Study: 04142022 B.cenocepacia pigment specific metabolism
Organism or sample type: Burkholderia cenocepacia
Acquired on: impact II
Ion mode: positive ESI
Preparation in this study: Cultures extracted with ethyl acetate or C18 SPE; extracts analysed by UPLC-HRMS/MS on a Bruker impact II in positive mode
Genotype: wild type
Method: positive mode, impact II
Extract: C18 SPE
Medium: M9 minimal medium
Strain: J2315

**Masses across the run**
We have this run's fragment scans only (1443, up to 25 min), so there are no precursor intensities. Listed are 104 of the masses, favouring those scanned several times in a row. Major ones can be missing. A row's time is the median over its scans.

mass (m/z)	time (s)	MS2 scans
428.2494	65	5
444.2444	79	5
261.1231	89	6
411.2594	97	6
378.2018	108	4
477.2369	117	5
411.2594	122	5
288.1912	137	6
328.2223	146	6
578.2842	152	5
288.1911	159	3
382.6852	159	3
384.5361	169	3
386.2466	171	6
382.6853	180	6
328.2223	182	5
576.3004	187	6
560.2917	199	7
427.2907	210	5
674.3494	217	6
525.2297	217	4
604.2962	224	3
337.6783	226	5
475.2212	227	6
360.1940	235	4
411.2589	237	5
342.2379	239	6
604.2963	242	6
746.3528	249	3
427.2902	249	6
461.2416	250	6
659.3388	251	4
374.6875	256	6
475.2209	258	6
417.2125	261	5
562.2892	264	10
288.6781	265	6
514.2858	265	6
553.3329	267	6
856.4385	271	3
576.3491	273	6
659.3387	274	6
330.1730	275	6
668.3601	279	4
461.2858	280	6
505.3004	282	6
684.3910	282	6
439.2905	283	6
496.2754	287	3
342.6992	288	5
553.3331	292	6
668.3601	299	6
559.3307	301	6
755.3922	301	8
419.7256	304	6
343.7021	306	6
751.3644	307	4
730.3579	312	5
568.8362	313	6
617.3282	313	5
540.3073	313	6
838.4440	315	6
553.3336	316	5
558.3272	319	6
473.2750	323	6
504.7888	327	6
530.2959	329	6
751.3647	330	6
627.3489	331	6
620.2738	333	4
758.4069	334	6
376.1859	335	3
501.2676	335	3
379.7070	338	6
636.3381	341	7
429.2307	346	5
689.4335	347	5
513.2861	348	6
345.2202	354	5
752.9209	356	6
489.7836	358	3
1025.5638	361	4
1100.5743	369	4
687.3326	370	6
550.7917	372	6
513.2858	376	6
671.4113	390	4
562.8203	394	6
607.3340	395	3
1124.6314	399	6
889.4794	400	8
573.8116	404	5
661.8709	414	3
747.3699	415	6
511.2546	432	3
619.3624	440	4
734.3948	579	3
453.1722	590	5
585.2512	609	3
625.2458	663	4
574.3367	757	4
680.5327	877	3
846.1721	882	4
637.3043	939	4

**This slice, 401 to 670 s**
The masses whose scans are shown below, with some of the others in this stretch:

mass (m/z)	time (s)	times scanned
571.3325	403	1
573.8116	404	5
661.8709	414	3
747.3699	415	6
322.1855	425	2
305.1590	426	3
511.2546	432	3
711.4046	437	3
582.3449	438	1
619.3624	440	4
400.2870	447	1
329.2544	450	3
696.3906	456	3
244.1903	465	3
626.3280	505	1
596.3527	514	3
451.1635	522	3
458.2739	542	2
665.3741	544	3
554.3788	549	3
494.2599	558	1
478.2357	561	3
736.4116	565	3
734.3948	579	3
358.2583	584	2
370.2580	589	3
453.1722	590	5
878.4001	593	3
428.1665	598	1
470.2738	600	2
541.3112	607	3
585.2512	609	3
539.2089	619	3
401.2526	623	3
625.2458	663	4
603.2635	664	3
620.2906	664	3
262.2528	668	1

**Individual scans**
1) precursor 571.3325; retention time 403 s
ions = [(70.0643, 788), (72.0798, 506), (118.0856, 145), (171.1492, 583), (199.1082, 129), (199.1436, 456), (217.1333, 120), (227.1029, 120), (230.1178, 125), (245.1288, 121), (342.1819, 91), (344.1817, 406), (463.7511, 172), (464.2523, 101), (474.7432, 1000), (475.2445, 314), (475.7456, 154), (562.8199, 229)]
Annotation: Fragments with one fitting formula: 171.1492 C9H19N2O+, 118.0856 C5H12NO2+, 70.0643 C4H8N+.

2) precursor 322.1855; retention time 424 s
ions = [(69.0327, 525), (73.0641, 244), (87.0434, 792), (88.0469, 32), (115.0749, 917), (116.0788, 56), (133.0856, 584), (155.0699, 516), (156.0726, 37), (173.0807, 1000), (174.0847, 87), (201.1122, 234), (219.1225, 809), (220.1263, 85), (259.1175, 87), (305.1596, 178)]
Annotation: [M+NH4]+ of C14H24O7; best candidate, uncertain: CCOC(=O)CC(C)OC(=O)CC(C)OC(=O)CC(C)O. Confidence 0.54. Likely class: Carboxylic acids and derivatives.
Fragment ions: 69.0327 = C4H5O+ | 73.0641 = C4H9O+ | 87.0434 = C4H7O2+ | 115.0749 = C6H11O2+ | 133.0856 = C6H13O3+ loss of C8H15NO4 | 155.0699 = C8H11O3+ | 173.0807 = C8H13O4+ loss of C6H15NO3 | 201.1122 = C10H17O4+ loss of C4H11NO3 | 219.1225 = C10H19O5+ loss of C4H9NO2 | 259.1175 = C12H19O6+
Candidates for C14H24O7 [M+NH4]+, with the chance of each: CCOC(=O)CC(C)OC(=O)CC(C)OC(=O)CC(C)O (54%) | other (46%)

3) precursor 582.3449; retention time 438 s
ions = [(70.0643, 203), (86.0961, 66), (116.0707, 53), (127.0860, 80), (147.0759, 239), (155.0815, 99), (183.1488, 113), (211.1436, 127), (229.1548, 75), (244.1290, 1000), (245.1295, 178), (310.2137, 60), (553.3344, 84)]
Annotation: Fragments with one fitting formula: 155.0815 C7H11N2O2+, 147.0759 C5H11N2O3+, 127.0860 C6H11N2O+, 116.0707 C5H10NO2+, 86.0961 C5H12N+, 70.0643 C4H8N+.

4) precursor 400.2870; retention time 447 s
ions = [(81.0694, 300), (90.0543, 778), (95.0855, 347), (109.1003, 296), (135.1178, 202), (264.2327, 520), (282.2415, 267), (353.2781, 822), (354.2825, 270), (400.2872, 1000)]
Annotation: Tentative composition C21H39N2O5+. Confidence 0.72. Likely class: Carboxylic acids and derivatives. What was isolated is the M+1 isotope of that ion.

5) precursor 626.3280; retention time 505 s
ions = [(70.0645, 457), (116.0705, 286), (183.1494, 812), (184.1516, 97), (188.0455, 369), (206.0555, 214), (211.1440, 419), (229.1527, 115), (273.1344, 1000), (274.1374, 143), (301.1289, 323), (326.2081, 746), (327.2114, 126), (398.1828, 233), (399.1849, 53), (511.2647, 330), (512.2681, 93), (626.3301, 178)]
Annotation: C31H44N7O7+; most likely C31H43N7O7 as [M+H]+. No structure assigned. Confidence 0.81.
Fragment ions: 70.0645 = C4H8N+ | 116.0705 = C5H10NO2+ | 183.1494 = C10H19N2O+ | 188.0455 = C9H6N3O2+ | 206.0555 = C9H8N3O3+ | 211.1440 = C11H19N2O2+ | 273.1344 = C14H17N4O2+ | 301.1289 = C15H17N4O3+ | 326.2081 = C17H24N7+ | 398.1828 = C22H26N2O5+• | 511.2647 = C26H35N6O5+ loss of C5H9NO2 | 626.3301 = C31H44N7O7+ (precursor)

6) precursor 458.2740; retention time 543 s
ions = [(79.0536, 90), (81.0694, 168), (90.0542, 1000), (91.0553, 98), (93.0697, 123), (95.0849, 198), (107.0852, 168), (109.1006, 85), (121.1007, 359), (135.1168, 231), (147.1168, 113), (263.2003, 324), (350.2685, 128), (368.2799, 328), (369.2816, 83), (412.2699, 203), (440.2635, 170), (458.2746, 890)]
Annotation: C23H40NO8+; most likely C23H39NO8 as [M+H]+. No structure assigned. Confidence 0.85.
Fragment ions: 79.0536 = C6H7+ | 81.0694 = C6H9+ | 90.0542 = C3H8NO2+ | 93.0697 = C7H9+ | 95.0849 = C7H11+ | 107.0852 = C8H11+ | 109.1006 = C8H13+ | 121.1007 = C9H13+ | 135.1168 = C10H15+ | 147.1168 = C11H15+ | 263.2003 = C17H27O2+ loss of C6H13NO6 | 350.2685 = C21H36NO3+ loss of C2H4O5 | 440.2635 = C23H38NO7+ loss of H2O | 458.2746 = C23H40NO8+ (precursor)

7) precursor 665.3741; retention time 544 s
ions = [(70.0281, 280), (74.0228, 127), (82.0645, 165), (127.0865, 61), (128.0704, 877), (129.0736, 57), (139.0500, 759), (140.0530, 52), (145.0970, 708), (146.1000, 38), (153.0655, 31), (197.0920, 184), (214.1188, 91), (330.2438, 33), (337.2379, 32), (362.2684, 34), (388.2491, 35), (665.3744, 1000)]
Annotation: Fragments with one fitting formula: 145.0970 C6H13N2O2+, 139.0500 C6H7N2O2+, 128.0704 C6H10NO2+, 127.0865 C6H11N2O+, 82.0645 C5H8N+, 74.0228 C2H4NO2+, 70.0281 C3H4NO+.

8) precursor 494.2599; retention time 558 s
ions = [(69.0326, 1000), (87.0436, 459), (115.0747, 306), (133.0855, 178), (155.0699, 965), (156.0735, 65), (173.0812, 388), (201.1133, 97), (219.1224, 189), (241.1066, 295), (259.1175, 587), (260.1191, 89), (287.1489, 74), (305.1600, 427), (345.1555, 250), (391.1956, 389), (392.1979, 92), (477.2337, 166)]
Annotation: Precursor loses NH3 to 477.2337. Fragments with one fitting formula: 155.0699 C8H11O3+, 133.0855 C6H13O3+, 115.0747 C6H11O2+, 87.0436 C4H7O2+.

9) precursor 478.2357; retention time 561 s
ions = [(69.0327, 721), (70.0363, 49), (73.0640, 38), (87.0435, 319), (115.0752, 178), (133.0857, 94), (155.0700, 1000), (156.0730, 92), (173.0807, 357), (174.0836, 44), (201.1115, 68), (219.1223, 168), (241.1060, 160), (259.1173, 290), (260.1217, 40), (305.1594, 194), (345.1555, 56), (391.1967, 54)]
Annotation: C22H37O11+; most likely C22H36O11 as [M+H]+. No structure assigned. Confidence 0.87. Likely class: Carboxylic acids and derivatives. What was isolated is the M+1 isotope of that ion.

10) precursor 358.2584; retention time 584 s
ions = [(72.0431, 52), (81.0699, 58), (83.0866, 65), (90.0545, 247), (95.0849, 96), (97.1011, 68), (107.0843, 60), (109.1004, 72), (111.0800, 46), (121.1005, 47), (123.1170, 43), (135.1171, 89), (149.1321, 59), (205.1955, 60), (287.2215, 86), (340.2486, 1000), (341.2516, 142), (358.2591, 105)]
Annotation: C19H36NO5+; most likely C19H35NO5 as [M+H]+. No structure assigned.

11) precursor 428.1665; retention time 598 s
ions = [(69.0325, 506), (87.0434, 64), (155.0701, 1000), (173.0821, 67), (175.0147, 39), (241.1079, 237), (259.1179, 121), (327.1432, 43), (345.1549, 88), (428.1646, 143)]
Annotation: Fragments with one fitting formula: 155.0701 C8H11O3+, 87.0434 C4H7O2+.

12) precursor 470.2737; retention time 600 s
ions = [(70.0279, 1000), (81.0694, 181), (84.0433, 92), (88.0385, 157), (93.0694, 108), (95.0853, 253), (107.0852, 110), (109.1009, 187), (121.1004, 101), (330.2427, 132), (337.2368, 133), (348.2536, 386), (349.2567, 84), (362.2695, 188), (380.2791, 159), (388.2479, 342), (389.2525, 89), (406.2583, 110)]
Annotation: C24H40NO8+; most likely C24H39NO8 as [M+H]+. No structure assigned. Confidence 0.80.
Fragment ions: 70.0279 = C3H4NO+ | 81.0694 = C6H9+ | 84.0433 = C4H6NO+ | 88.0385 = C3H6NO2+ | 93.0694 = C7H9+ | 95.0853 = C7H11+ | 107.0852 = C8H11+ | 109.1009 = C8H13+ | 121.1004 = C9H13+ | 330.2427 = C21H32NO2+ loss of C3H8O6 | 337.2368 = C20H33O4+ loss of C4H7NO4 | 380.2791 = C22H38NO4+ loss of C2H2O4 | 388.2479 = C23H34NO4+ | 406.2583 = C23H36NO5+ loss of CH2O2 + H2O

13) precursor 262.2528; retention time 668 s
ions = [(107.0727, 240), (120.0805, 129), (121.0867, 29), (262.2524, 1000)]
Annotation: C18H32N+; most likely C18H31N as [M+H]+. No structure assigned. Confidence 0.79. Likely class: Pyridines and derivatives.
Fragment ions: 107.0727 = C7H9N+• | 120.0805 = C8H10N+ loss of C10H22 | 262.2524 = C18H32N+ (precursor)
Candidates for C18H31N [M+H]+, with the chance of each: 2-dodecyl-4-methylpyridine, CCCCCCCCCCCCc1cc(C)ccn1 (9%) | 2-dodecyl-6-methylpyridine, CCCCCCCCCCCCc1cccc(C)n1 (in silico) (4%) | other (87%)

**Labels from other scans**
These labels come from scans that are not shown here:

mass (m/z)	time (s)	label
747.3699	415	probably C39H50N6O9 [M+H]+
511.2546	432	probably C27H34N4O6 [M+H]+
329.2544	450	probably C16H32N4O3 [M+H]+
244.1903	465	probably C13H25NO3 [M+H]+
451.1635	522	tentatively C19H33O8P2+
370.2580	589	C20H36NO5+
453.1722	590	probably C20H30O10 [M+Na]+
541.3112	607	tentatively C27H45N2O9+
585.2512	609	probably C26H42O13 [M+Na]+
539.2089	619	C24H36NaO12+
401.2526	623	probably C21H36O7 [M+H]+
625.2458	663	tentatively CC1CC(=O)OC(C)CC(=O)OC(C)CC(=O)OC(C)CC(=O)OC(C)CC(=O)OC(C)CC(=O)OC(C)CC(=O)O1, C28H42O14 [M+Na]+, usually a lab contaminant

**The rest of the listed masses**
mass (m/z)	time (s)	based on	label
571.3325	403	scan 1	no label
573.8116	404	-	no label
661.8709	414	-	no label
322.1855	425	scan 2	tentatively CCOC(=O)CC(C)OC(=O)CC(C)OC(=O)CC(C)O, C14H24O7 [M+NH4]+, usually a lab contaminant
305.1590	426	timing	probably [M+H]+ of the molecule that gives 322.1855 (tentatively CCOC(=O)CC(C)OC(=O)CC(C)OC(=O)CC(C)O), usually a lab contaminant
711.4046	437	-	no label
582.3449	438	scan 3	no label
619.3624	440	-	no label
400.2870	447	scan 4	perhaps an isotope peak of C21H39N2O5+
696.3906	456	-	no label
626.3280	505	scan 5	probably C31H43N7O7 [M+H]+
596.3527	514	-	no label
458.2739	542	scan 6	probably C23H39NO8 [M+H]+
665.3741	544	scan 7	no label
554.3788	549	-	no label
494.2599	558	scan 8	no label
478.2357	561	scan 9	perhaps an isotope peak of C22H37O11+
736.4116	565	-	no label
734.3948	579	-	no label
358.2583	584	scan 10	probably C19H35NO5 [M+H]+
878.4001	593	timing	probably [2M+NH4]+ of the molecule that gives 453.1722 (C20H30O10)
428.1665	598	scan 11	no label
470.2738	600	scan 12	probably C24H39NO8 [M+H]+
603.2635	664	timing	probably [M+H]+ of the molecule that gives 625.2458 (C28H42O14), usually a lab contaminant
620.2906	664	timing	probably [M+NH4]+ of the molecule that gives 625.2458 (C28H42O14), usually a lab contaminant
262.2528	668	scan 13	probably C18H31N [M+H]+

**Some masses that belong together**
- At 425 s, 2 masses probably come from one molecule, tentatively CCOC(=O)CC(C)OC(=O)CC(C)OC(=O)CC(C)O (C14H24O7), usually a lab contaminant: 322.1855 [M+NH4]+ and 305.1590 [M+H]+.
- At 590 s, 2 masses probably come from one molecule, C20H30O10: 453.1722 [M+Na]+ and 878.4001 [2M+NH4]+.
- At 663 s, 3 masses probably come from one molecule, tentatively CC1CC(=O)OC(C)CC(=O)OC(C)CC(=O)OC(C)CC(=O)OC(C)CC(=O)OC(C)CC(=O)OC(C)CC(=O)O1 (C28H42O14), usually a lab contaminant: 625.2458 [M+Na]+, 603.2635 [M+H]+ and 620.2906 [M+NH4]+.